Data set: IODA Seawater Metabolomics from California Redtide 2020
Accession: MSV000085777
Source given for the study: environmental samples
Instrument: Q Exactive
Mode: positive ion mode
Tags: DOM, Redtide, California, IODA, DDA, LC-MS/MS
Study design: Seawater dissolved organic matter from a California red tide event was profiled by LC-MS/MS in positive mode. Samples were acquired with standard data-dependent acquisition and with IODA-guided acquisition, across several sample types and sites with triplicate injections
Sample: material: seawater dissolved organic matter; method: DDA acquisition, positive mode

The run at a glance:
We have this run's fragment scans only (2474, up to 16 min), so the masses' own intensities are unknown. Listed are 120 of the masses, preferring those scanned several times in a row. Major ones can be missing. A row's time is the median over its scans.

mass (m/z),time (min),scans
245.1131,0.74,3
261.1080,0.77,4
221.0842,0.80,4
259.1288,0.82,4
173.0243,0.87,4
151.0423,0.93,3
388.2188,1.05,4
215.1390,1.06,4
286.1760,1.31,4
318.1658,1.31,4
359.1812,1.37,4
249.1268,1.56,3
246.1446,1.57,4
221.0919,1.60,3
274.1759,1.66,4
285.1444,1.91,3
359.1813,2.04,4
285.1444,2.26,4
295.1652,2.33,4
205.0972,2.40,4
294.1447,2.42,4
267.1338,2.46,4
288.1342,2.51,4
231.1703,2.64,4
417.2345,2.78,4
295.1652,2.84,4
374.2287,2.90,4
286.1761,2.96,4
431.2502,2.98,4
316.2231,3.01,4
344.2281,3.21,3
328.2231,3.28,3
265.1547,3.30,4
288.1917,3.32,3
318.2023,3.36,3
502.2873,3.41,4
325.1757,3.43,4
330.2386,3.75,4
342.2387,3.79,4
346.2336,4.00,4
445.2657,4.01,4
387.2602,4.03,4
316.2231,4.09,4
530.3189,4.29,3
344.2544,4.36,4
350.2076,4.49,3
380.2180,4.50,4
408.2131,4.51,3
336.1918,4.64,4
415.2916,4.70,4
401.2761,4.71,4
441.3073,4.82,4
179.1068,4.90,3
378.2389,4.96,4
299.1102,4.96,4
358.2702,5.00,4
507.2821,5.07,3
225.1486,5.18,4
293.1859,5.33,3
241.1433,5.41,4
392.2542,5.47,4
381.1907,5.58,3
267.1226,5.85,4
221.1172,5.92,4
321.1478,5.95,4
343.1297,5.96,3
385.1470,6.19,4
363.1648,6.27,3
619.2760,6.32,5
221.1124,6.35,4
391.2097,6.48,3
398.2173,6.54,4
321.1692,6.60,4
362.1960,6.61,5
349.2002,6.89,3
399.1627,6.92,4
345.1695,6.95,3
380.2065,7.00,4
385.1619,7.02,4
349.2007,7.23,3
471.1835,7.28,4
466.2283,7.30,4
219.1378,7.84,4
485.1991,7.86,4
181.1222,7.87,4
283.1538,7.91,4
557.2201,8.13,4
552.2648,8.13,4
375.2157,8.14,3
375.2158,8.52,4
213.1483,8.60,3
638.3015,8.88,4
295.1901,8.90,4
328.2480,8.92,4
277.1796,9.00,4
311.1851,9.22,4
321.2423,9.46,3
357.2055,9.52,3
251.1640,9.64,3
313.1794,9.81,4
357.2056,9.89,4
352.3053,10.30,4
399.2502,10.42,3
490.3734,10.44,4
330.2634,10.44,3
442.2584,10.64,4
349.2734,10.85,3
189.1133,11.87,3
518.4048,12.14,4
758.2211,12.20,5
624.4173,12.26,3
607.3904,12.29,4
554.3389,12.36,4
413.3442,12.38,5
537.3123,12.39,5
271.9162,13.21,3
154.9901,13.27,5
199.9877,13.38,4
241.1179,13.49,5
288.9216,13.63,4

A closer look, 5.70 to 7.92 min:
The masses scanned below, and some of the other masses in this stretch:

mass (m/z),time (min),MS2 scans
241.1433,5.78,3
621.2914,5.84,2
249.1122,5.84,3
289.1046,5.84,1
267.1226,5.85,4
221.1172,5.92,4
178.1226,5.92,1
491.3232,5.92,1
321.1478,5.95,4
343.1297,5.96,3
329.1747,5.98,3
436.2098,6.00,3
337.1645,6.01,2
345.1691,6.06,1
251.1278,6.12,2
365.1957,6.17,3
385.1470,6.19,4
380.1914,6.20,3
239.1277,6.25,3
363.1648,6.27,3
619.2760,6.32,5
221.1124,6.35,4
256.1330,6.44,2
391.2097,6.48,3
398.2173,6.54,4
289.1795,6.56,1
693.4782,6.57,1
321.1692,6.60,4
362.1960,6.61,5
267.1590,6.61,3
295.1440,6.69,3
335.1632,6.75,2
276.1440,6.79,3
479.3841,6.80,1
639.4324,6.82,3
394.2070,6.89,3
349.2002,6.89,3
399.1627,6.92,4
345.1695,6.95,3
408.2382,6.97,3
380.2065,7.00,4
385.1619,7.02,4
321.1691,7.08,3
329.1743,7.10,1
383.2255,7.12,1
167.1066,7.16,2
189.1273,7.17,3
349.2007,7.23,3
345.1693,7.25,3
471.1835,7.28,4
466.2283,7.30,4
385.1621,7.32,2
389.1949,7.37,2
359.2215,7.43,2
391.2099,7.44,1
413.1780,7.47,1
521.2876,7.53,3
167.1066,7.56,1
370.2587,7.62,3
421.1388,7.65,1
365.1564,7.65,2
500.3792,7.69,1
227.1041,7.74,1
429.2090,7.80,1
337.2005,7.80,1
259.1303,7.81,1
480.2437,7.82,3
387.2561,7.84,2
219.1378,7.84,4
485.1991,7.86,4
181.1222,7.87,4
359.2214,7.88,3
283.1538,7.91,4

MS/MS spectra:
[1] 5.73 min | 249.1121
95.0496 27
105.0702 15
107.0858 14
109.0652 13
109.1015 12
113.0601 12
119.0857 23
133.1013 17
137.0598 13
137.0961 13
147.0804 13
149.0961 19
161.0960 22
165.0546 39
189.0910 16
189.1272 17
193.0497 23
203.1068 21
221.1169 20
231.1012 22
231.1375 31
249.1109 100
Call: Mass differences fit H2O to 231.1012, CO to 221.1169, CH2O2 to 203.1068, C4H8 to 193.0497. Low-mass fragments fit 149.0961 C10H13O+, 137.0961 C9H13O+, 133.1013 C10H13+, 119.0857 C9H11+, 113.0601 C6H9O2+, 109.1015 C8H13+, 109.0652 C7H9O+, 107.0858 C8H11+, 105.0702 C8H9+, 95.0496 C6H7O+. No formula scored well. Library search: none.

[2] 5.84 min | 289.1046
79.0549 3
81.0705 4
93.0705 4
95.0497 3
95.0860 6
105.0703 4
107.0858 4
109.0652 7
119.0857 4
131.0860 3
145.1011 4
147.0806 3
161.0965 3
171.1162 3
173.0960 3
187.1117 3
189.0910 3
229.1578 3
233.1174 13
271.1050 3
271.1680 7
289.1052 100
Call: C14H18NaO5+; most likely C14H18O5 as [M+Na]+. No structure assigned.
Annotated peaks: 79.0549: C6H7+ | 81.0705: C6H9+ | 93.0705: C7H9+ | 95.0497: C6H7O+ | 95.0860: C7H11+ | 105.0703: C8H9+ | 107.0858: C8H11+ | 109.0652: C7H9O+ | 119.0857: C9H11+ | 131.0860: C10H11+ | 145.1011: C11H13+ | 147.0806: C10H11O+ | 161.0965: C11H13O+ | 171.1162: C13H15+ | 173.0960: C12H13O+ | 187.1117: C13H15O+ | 189.0910: C12H13O2+ | 289.1052: precursor

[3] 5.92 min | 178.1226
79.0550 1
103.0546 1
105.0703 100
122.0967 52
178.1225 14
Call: C11H16NO+; most likely C11H15NO as [M+H]+. No structure assigned.
Annotated peaks: 105.0703: C8H9+ (C3H7NO lost) | 122.0967: C8H12N+ (C3H4O lost) | 178.1225: precursor
Ranked candidates for C11H15NO [M+H]+: 0.31 N-Phenethylpropionamide, CCC(=O)NCCc1ccccc1 | 0.69 other

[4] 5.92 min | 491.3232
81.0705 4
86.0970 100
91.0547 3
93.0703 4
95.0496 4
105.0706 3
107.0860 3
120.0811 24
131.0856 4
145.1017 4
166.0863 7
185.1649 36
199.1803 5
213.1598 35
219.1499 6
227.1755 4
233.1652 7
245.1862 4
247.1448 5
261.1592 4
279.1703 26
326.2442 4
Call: C26H43N4O5+; most likely C26H42N4O5 as [M+H]+. No structure assigned. Likely class: Polypeptides.
Annotated peaks: 86.0970: C5H12N+ | 120.0811: C8H10N+ | 166.0863: C9H12NO2+ | 185.1649: C10H21N2O+ | 199.1803: C11H23N2O+ | 213.1598: C11H21N2O2+ | 219.1499: C13H19N2O+ | 227.1755: C12H23N2O2+ | 233.1652: C14H21N2O+ | 245.1862: C12H25N2O3+ | 247.1448: C14H19N2O2+ | 261.1592: C15H21N2O2+ | 279.1703: C15H23N2O3+
Ranked candidates for C26H42N4O5 [M+H]+: 0.06 CC(C)CC(N)C(=O)NC(C(=O)NC(CC(C)C)C(=O)NC(Cc1ccccc1)C(=O)O)C(C)C (in silico) | 0.05 CC(C)CC(N)C(=O)NC(CC(C)C)C(=O)NC(C(=O)NC(Cc1ccccc1)C(=O)O)C(C)C | 0.89 other

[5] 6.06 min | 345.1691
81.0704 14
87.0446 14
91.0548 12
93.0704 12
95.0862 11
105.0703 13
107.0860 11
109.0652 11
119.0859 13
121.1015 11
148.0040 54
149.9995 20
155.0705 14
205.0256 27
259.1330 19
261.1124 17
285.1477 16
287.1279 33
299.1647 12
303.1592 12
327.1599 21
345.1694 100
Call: Mass differences fit H2O to 327.1599, C2H2O to 303.1592, CH2O2 to 299.1647, C2H4O2 to 285.1477. Low-mass fragments fit 155.0705 C8H11O3+, 121.1015 C9H13+, 119.0859 C9H11+, 109.0652 C7H9O+, 107.0860 C8H11+, 105.0703 C8H9+, 95.0862 C7H11+, 93.0704 C7H9+, 91.0548 C7H7+, 87.0446 C4H7O2+, 81.0704 C6H9+. No formula scored well. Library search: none.

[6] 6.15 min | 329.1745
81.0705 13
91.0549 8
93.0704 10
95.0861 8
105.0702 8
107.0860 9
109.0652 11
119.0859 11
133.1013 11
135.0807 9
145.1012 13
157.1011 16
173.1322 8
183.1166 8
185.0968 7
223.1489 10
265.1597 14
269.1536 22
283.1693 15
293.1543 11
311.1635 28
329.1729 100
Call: Mass differences fit H2O to 311.1635, CH2O2 to 283.1693, C2H4O2 to 269.1536, CH2O2 + H2O to 265.1597. Low-mass fragments fit 173.1322 C13H17+, 157.1011 C12H13+, 145.1012 C11H13+, 135.0807 C9H11O+, 133.1013 C10H13+, 119.0859 C9H11+, 109.0652 C7H9O+, 107.0860 C8H11+, 105.0702 C8H9+, 95.0861 C7H11+, 93.0704 C7H9+, 91.0549 C7H7+, 81.0705 C6H9+. No formula scored well. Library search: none.

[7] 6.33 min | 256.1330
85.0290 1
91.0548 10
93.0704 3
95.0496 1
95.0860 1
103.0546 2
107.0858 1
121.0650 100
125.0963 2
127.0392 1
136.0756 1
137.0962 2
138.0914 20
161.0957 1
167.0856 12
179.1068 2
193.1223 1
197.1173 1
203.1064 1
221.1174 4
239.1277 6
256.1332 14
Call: [M+H]+ of C16H17NO2; best candidate, uncertain: N-[2-(4-hydroxyphenyl)ethyl]-2-phenylacetamide, O=C(Cc1ccccc1)NCCc1ccc(O)cc1.
Annotated peaks: 91.0548: C7H7+ | 121.0650: C8H9O+ | 138.0914: C8H12NO+ | 167.0856: C13H11+ (C3H7NO2 lost) | 256.1332: precursor
Ranked candidates for C16H17NO2 [M+H]+: 0.65 N-[2-(4-hydroxyphenyl)ethyl]-2-phenylacetamide, O=C(Cc1ccccc1)NCCc1ccc(O)cc1 | 0.35 other

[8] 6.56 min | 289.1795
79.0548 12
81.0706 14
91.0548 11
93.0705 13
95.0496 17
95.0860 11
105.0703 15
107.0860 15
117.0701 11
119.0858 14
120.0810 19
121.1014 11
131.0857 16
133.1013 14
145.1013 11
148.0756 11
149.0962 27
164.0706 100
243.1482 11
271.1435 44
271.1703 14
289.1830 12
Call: Mass differences fit H2O to 271.1703. Low-mass fragments fit 149.0962 C10H13O+, 145.1013 C11H13+, 133.1013 C10H13+, 131.0857 C10H11+, 121.1014 C9H13+, 119.0858 C9H11+, 117.0701 C9H9+, 107.0860 C8H11+, 105.0703 C8H9+, 95.0860 C7H11+, 95.0496 C6H7O+, 93.0705 C7H9+, 91.0548 C7H7+, 81.0706 C6H9+, 79.0548 C6H7+. No formula scored well. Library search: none.

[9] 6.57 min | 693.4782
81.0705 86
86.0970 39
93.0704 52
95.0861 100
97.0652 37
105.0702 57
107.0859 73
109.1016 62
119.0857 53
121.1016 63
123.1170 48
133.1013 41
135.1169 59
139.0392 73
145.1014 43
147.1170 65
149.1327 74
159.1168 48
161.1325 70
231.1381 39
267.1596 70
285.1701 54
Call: Low-mass fragments fit 161.1325 C12H17+, 159.1168 C12H15+, 149.1327 C11H17+, 147.1170 C11H15+, 145.1014 C11H13+, 139.0392 C7H7O3+, 135.1169 C10H15+, 133.1013 C10H13+, 123.1170 C9H15+, 121.1016 C9H13+, 119.0857 C9H11+, 109.1016 C8H13+, 107.0859 C8H11+, 105.0702 C8H9+, 97.0652 C6H9O+, 95.0861 C7H11+, 93.0704 C7H9+, 86.0970 C5H12N+, 81.0705 C6H9+. No formula scored well. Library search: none.

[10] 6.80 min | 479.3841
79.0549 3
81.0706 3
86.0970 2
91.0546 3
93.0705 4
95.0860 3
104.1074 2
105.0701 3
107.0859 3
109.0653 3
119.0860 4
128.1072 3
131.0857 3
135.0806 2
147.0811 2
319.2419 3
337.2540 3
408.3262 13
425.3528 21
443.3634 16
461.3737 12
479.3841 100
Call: Likely Putrescine-CA, CC(CCC(=O)NCCCCN)C1CCC2C3C(O)CC4CC(O)CCC4(C)C3CC(O)C12C or a close isomer (C28H50N2O4, [M+H]+). Likely class: Steroids and steroid derivatives.
Annotated peaks: 79.0549: C6H7+ | 81.0706: C6H9+ | 86.0970: C5H12N+ | 91.0546: C7H7+ | 93.0705: C7H9+ | 95.0860: C7H11+ | 104.1074: C5H14NO+ | 105.0701: C8H9+ | 107.0859: C8H11+ | 109.0653: C7H9O+ | 119.0860: C9H11+ | 128.1072: C7H14NO+ | 131.0857: C10H11+ | 135.0806: C9H11O+ | 147.0811: C10H11O+ | 408.3262: C28H42NO+ | 425.3528: C28H45N2O+ (3 H2O lost) | 443.3634: C28H47N2O2+ (2 H2O lost) | 461.3737: C28H49N2O3+ (H2O lost) | 479.3841: precursor
Ranked candidates for C28H50N2O4 [M+H]+: 0.25 Putrescine-CA, CC(CCC(=O)NCCCCN)C1CCC2C3C(O)CC4CC(O)CCC4(C)C3CC(O)C12C | 0.75 other

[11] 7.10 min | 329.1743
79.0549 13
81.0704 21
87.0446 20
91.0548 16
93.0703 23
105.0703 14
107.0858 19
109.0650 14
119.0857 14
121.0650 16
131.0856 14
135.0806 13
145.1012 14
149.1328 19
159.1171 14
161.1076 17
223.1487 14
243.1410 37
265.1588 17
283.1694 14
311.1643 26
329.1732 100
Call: Mass differences fit H2O to 311.1643, CH2O2 to 283.1694, CH2O2 + H2O to 265.1588. Low-mass fragments fit 161.1076 C10H13N2+, 159.1171 C12H15+, 149.1328 C11H17+, 145.1012 C11H13+, 135.0806 C9H11O+, 131.0856 C10H11+, 121.0650 C8H9O+, 119.0857 C9H11+, 109.0650 C7H9O+, 107.0858 C8H11+, 105.0703 C8H9+, 93.0703 C7H9+, 91.0548 C7H7+, 87.0446 C4H7O2+, 81.0704 C6H9+, 79.0549 C6H7+. No formula scored well. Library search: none.

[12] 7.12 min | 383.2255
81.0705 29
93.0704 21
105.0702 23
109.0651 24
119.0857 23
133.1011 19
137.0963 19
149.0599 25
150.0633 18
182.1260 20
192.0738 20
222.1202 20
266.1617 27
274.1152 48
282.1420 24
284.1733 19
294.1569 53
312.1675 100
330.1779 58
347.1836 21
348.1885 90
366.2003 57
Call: Composition C20H32NO6+; not identified further. The selected precursor is its M+1 isotope peak.

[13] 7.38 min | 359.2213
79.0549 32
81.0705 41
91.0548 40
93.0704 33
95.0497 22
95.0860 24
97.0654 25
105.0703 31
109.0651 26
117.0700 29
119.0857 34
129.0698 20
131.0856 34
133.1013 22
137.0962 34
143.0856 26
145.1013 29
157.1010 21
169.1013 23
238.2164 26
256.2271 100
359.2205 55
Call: C22H31O4+; most likely C22H30O4 as [M+H]+. No structure assigned.
Annotated peaks: 79.0549: C6H7+ | 81.0705: C6H9+ | 91.0548: C7H7+ | 93.0704: C7H9+ | 95.0497: C6H7O+ | 95.0860: C7H11+ | 97.0654: C6H9O+ | 105.0703: C8H9+ | 109.0651: C7H9O+ | 117.0700: C9H9+ | 119.0857: C9H11+ | 129.0698: C10H9+ | 131.0856: C10H11+ | 133.1013: C10H13+ | 137.0962: C9H13O+ | 143.0856: C11H11+ | 145.1013: C11H13+ | 157.1010: C12H13+ | 169.1013: C13H13+ | 359.2205: precursor
Ranked candidates for C22H30O4 [M+H]+: 0.23 Canrenoic acid, CC12CCC(=O)C=C1C=CC1C2CCC2(C)C1CCC2(O)CCC(=O)O | 0.04 13-epi-13-J4-NeuroP, CCC1C(=O)C=CC1C=CC(O)CC=CCC=CCC=CCCC(=O)O | 0.73 other

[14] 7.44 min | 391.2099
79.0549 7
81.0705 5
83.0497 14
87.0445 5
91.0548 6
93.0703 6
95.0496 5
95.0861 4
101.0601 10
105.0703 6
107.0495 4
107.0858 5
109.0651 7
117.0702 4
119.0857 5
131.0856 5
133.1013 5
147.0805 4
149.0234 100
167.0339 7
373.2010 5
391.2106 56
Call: C22H31O6+; most likely C22H30O6 as [M+H]+. No structure assigned.
Annotated peaks: 79.0549: C6H7+ | 81.0705: C6H9+ | 83.0497: C5H7O+ | 87.0445: C4H7O2+ | 91.0548: C7H7+ | 93.0703: C7H9+ | 95.0496: C6H7O+ | 95.0861: C7H11+ | 101.0601: C5H9O2+ | 105.0703: C8H9+ | 107.0858: C8H11+ | 109.0651: C7H9O+ | 117.0702: C9H9+ | 119.0857: C9H11+ | 131.0856: C10H11+ | 133.1013: C10H13+ | 149.0234: C8H5O3+ | 167.0339: C8H7O4+ | 373.2010: C22H29O5+ (H2O lost) | 391.2106: precursor

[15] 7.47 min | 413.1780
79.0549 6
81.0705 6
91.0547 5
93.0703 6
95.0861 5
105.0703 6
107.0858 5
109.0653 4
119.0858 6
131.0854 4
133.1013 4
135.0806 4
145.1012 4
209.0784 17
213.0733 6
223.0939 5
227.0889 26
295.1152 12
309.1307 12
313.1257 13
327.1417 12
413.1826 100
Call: Low-mass fragments fit 145.1012 C11H13+, 135.0806 C9H11O+, 133.1013 C10H13+, 131.0854 C10H11+, 119.0858 C9H11+, 109.0653 C7H9O+, 107.0858 C8H11+, 105.0703 C8H9+, 95.0861 C7H11+, 93.0703 C7H9+, 91.0547 C7H7+, 81.0705 C6H9+, 79.0549 C6H7+. Candidate ion formulas, none certain: C18H30NaO9+ 0.38. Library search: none.

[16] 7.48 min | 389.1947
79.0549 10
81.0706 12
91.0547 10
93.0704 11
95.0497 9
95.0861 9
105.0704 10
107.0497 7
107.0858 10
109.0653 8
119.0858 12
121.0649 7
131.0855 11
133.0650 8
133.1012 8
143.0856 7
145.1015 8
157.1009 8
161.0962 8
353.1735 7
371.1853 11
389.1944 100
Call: Best ion formula, uncertain: C22H29O6+.
Annotated peaks: 79.0549: C6H7+ | 81.0706: C6H9+ | 91.0547: C7H7+ | 93.0704: C7H9+ | 95.0497: C6H7O+ | 95.0861: C7H11+ | 105.0704: C8H9+ | 107.0497: C7H7O+ | 107.0858: C8H11+ | 109.0653: C7H9O+ | 119.0858: C9H11+ | 121.0649: C8H9O+ | 131.0855: C10H11+ | 133.0650: C9H9O+ | 133.1012: C10H13+ | 143.0856: C11H11+ | 145.1015: C11H13+ | 157.1009: C12H13+ | 161.0962: C11H13O+ | 371.1853: C22H27O5+ (H2O lost) | 389.1944: precursor

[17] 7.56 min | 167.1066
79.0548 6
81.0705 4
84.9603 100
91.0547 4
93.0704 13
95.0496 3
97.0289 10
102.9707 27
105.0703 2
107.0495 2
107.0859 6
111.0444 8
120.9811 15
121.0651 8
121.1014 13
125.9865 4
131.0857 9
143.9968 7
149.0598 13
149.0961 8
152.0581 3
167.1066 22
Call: C10H15O2+; most likely C10H14O2 as [M+H]+. No structure assigned. Some main peaks are unassigned, so the spectrum may be mixed.

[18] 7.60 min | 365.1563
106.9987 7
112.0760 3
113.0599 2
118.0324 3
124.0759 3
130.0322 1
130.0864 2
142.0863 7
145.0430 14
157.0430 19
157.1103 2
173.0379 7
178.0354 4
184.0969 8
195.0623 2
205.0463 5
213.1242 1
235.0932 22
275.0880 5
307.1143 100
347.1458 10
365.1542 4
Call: Best ion formula, uncertain: C15H29N2O4S2+.
Annotated peaks: 106.9987: C3H7S2+ | 142.0863: C7H12NO2+ | 145.0430: C5H9N2OS+ | 157.0430: C6H9N2OS+ | 178.0354: C6H12NOS2+ | 184.0969: C9H14NO3+ | 205.0463: C7H13N2OS2+ | 235.0932: C9H19N2OS2+ | 275.0880: C11H19N2O2S2+ (C4H10O2 lost) | 307.1143: C12H23N2O3S2+ (C3H6O lost) | 347.1458: C15H27N2O3S2+ (H2O lost) | 365.1542: precursor

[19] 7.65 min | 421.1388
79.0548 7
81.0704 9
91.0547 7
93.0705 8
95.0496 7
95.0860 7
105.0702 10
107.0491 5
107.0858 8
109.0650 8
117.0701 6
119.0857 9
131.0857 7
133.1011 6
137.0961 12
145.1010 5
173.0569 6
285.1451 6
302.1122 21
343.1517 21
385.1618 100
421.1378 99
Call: C20H27ClNaO6+; most likely C20H27ClO6 as [M+Na]+. No structure assigned.
Annotated peaks: 79.0548: C6H7+ | 81.0704: C6H9+ | 91.0547: C7H7+ | 93.0705: C7H9+ | 95.0496: C6H7O+ | 95.0860: C7H11+ | 105.0702: C8H9+ | 107.0491: C7H7O+ | 107.0858: C8H11+ | 109.0650: C7H9O+ | 117.0701: C9H9+ | 119.0857: C9H11+ | 131.0857: C10H11+ | 133.1011: C10H13+ | 137.0961: C9H13O+ | 145.1010: C11H13+ | 173.0569: C9H10NaO2+ | 302.1122: C15H19NaO5+• | 343.1517: C18H24NaO5+ (C2H3ClO lost) | 385.1618: C20H26NaO6+ (HCl lost) | 421.1378: precursor

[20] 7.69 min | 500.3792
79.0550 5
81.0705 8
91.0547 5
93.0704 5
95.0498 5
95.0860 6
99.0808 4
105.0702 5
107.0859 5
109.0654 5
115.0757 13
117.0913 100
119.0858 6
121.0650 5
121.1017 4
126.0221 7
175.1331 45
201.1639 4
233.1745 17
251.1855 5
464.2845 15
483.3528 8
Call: Likely PPG (8), CC(O)COC(C)COC(C)COC(C)COC(C)COC(C)COC(C)COC(C)CO or a close isomer (C24H50O9, [M+NH4]+).
Annotated peaks: 79.0550: C6H7+ | 81.0705: C6H9+ | 91.0547: C7H7+ | 93.0704: C7H9+ | 95.0498: C6H7O+ | 95.0860: C7H11+ | 99.0808: C6H11O+ | 105.0702: C8H9+ | 107.0859: C8H11+ | 109.0654: C7H9O+ | 115.0757: C6H11O2+ | 117.0913: C6H13O2+ | 119.0858: C9H11+ | 121.0650: C8H9O+ | 121.1017: C9H13+ | 175.1331: C9H19O3+ | 201.1639: C15H21+ | 233.1745: C12H25O4+ | 251.1855: C12H27O5+ | 483.3528: C24H51O9+ (NH3 lost)
Ranked candidates for C24H50O9 [M+NH4]+: 0.21 PPG (8), CC(O)COC(C)COC(C)COC(C)COC(C)COC(C)COC(C)COC(C)CO | 0.79 other

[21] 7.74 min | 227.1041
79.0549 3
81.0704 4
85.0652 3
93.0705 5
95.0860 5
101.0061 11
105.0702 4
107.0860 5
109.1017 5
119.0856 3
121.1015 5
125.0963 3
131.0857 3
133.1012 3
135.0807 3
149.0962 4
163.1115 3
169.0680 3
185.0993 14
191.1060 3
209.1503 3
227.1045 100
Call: Low-mass fragments fit 163.1115 C11H15O+, 149.0962 C10H13O+, 135.0807 C9H11O+, 133.1012 C10H13+, 131.0857 C10H11+, 125.0963 C8H13O+, 121.1015 C9H13+, 119.0856 C9H11+, 109.1017 C8H13+, 107.0860 C8H11+, 105.0702 C8H9+, 95.0860 C7H11+, 93.0705 C7H9+, 85.0652 C5H9O+, 81.0704 C6H9+. No formula scored well. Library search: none.

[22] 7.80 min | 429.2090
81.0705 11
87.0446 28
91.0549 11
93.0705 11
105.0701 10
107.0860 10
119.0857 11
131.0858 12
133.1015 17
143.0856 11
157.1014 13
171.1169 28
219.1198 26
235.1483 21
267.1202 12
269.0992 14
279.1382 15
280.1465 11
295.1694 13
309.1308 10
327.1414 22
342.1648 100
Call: Best ion formula, uncertain: C25H33O4S+.
Annotated peaks: 81.0705: C6H9+ | 87.0446: C4H7O2+ | 91.0549: C7H7+ | 93.0705: C7H9+ | 105.0701: C8H9+ | 107.0860: C8H11+ | 119.0857: C9H11+ | 131.0858: C10H11+ | 133.1015: C10H13+ | 143.0856: C11H11+ | 157.1014: C12H13+ | 171.1169: C13H15+ | 219.1198: C14H19S+ | 235.1483: C18H19+ | 267.1202: C18H19S+ | 269.0992: C17H17OS+ | 279.1382: C19H19O2+ | 280.1465: C19H20O2+• | 295.1694: C20H23O2+ | 309.1308: C20H21OS+ | 327.1414: C20H23O2S+ | 342.1648: C21H26O2S+•

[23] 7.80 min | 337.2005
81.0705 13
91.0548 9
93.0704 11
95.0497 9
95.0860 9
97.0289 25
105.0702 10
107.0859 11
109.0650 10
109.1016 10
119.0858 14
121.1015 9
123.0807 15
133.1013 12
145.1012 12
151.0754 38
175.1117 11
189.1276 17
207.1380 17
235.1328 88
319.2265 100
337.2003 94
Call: Composition C19H29O5+; not identified further.
Annotated peaks: 81.0705: C6H9+ | 91.0548: C7H7+ | 93.0704: C7H9+ | 95.0497: C6H7O+ | 95.0860: C7H11+ | 97.0289: C5H5O2+ | 105.0702: C8H9+ | 107.0859: C8H11+ | 109.0650: C7H9O+ | 109.1016: C8H13+ | 119.0858: C9H11+ | 121.1015: C9H13+ | 123.0807: C8H11O+ | 133.1013: C10H13+ | 145.1012: C11H13+ | 151.0754: C9H11O2+ | 175.1117: C12H15O+ | 189.1276: C13H17O+ | 207.1380: C13H19O2+ | 235.1328: C14H19O3+ | 337.2003: precursor

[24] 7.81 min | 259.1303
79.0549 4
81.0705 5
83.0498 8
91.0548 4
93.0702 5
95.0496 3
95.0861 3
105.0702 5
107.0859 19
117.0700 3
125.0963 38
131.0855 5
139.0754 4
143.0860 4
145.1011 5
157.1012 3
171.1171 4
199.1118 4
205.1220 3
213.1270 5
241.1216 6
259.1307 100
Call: C14H20NaO3+; most likely C14H20O3 as [M+Na]+. No structure assigned.
Annotated peaks: 79.0549: C6H7+ | 81.0705: C6H9+ | 83.0498: C5H7O+ | 91.0548: C7H7+ | 93.0702: C7H9+ | 95.0496: C6H7O+ | 95.0861: C7H11+ | 105.0702: C8H9+ | 107.0859: C8H11+ | 117.0700: C9H9+ | 125.0963: C8H13O+ | 131.0855: C10H11+ | 139.0754: C8H11O2+ | 143.0860: C11H11+ | 145.1011: C11H13+ | 157.1012: C12H13+ | 171.1171: C13H15+ | 199.1118: C14H15O+ | 205.1220: C13H17O2+ (CH3NaO lost) | 259.1307: precursor

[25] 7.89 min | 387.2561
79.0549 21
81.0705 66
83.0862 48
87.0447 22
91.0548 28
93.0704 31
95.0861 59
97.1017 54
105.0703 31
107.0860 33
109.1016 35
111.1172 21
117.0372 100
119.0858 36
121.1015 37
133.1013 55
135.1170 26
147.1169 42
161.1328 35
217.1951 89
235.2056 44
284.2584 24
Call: Candidate ion formulas, none certain: C21H39O4S+ 0.89. If right, neutral C21H38O4S, [M+H]+. Under C21H39O4S+: fragments: 235.2056 C16H27O+, 217.1951 C16H25+, 161.1328 C12H17+, 147.1169 C11H15+, 135.1170 C10H15+, 133.1013 C10H13+, 121.1015 C9H13+, 119.0858 C9H11+, 117.0372 C5H9OS+, 111.1172 C8H15+, 109.1016 C8H13+, 107.0860 C8H11+, 105.0703 C8H9+, 97.1017 C7H13+, 95.0861 C7H11+, 93.0704 C7H9+, 91.0548 C7H7+, 87.0447 C4H7O2+, 83.0862 C6H11+, 81.0705 C6H9+, 79.0549 C6H7+. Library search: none.

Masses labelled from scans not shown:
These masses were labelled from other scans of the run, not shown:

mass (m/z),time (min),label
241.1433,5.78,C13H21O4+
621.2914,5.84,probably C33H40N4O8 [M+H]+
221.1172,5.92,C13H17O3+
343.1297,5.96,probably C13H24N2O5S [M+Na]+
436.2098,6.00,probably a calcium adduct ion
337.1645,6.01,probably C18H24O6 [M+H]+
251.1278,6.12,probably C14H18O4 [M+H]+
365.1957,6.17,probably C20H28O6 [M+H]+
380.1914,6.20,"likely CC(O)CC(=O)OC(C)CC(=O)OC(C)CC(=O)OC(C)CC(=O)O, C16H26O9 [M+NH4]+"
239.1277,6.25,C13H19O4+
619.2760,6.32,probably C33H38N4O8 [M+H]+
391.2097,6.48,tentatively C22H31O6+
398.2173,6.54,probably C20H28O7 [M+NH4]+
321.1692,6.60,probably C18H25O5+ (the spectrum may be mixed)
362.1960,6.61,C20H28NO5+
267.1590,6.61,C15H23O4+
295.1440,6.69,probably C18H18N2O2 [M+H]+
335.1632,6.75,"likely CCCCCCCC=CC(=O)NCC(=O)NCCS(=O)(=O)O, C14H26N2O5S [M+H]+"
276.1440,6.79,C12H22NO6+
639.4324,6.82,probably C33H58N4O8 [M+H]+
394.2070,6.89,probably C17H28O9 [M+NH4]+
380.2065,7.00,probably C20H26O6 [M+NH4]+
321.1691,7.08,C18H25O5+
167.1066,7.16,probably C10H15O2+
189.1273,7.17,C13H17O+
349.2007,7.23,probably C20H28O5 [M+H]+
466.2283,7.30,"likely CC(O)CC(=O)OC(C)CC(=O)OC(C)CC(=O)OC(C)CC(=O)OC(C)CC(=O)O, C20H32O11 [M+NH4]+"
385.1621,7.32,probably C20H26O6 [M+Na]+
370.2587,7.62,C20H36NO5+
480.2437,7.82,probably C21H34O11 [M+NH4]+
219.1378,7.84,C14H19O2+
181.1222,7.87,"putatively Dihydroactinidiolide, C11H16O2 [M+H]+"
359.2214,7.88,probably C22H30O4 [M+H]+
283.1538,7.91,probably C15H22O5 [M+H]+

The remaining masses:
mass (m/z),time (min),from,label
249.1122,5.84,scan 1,not assigned
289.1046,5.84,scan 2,probably C14H18O5 [M+Na]+
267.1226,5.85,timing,probably [M+H]+ of the molecule that gives 289.1046 (C14H18O5)
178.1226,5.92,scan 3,probably C11H15NO [M+H]+
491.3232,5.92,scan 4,probably C26H42N4O5 [M+H]+
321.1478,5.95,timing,probably [M+H]+ of the molecule that gives 343.1297 (C13H24N2O5S)
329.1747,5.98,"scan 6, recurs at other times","not assigned (perhaps background, or a peak's tail)"
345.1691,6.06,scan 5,not assigned
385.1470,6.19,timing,probably [M+Na]+ of the molecule that gives 380.1914 (C16H26O9)
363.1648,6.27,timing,probably [M+H]+ of the molecule that gives 380.1914 (C16H26O9)
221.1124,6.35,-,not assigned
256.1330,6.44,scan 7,"tentatively N-[2-(4-hydroxyphenyl)ethyl]-2-phenylacetamide, C16H17NO2 [M+H]+"
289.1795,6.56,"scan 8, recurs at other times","not assigned (perhaps background, or a peak's tail)"
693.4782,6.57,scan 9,not assigned
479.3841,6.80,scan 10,"likely Putrescine-CA or an isomer, C28H50N2O4 [M+H]+"
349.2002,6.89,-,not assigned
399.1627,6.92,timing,probably [M+Na]+ of the molecule that gives 394.2070 (C17H28O9)
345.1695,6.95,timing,probably [M+H-H2O]+ of the molecule that gives 380.2065 (C20H26O6)
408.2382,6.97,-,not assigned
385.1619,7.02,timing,probably [M+Na]+ of the molecule that gives 380.2065 (C20H26O6)
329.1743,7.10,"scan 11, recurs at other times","not assigned (perhaps background, or a peak's tail)"
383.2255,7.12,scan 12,perhaps an isotope peak of C20H32NO6+
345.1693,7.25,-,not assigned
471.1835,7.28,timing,probably [M+Na]+ of the molecule that gives 466.2283 (C20H32O11)
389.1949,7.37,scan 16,tentatively C22H29O6+
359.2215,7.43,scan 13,probably C22H30O4 [M+H]+
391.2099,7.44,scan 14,probably C22H30O6 [M+H]+
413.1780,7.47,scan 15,not assigned
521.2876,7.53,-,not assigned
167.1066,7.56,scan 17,probably C10H14O2 [M+H]+ (the spectrum may be mixed)
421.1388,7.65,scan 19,probably C20H27ClO6 [M+Na]+
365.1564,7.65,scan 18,tentatively C15H29N2O4S2+
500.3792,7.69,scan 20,"likely PPG (8) or an isomer, C24H50O9 [M+NH4]+, usually a lab contaminant"
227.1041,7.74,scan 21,not assigned
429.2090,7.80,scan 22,tentatively C25H33O4S+
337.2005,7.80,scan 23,C19H29O5+
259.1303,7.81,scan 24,probably C14H20O3 [M+Na]+
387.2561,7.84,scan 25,not assigned
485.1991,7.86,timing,probably [M+Na]+ of the molecule that gives 480.2437 (C21H34O11)

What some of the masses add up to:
- At 5.84 min, 2 masses probably come from one molecule, C14H18O5: 289.1046 [M+Na]+ and 267.1226 [M+H]+.
- At 5.96 min, 2 masses probably come from one molecule, C13H24N2O5S: 343.1297 [M+Na]+ and 321.1478 [M+H]+.
- At 6.20 min, 3 masses probably come from one molecule, likely CC(O)CC(=O)OC(C)CC(=O)OC(C)CC(=O)OC(C)CC(=O)O (C16H26O9): 380.1914 [M+NH4]+, 363.1648 [M+H]+ and 385.1470 [M+Na]+.
- At 6.89 min, 2 masses probably come from one molecule, C17H28O9: 394.2070 [M+NH4]+ and 399.1627 [M+Na]+.
- At 7.00 min, 3 masses probably come from one molecule, C20H26O6: 380.2065 [M+NH4]+, 385.1619 [M+Na]+ and 345.1695 [M+H-H2O]+.
- At 7.30 min, 2 masses probably come from one molecule, likely CC(O)CC(=O)OC(C)CC(=O)OC(C)CC(=O)OC(C)CC(=O)OC(C)CC(=O)O (C20H32O11): 466.2283 [M+NH4]+ and 471.1835 [M+Na]+.
- At 7.82 min, 2 masses probably come from one molecule, C21H34O11: 480.2437 [M+NH4]+ and 485.1991 [M+Na]+.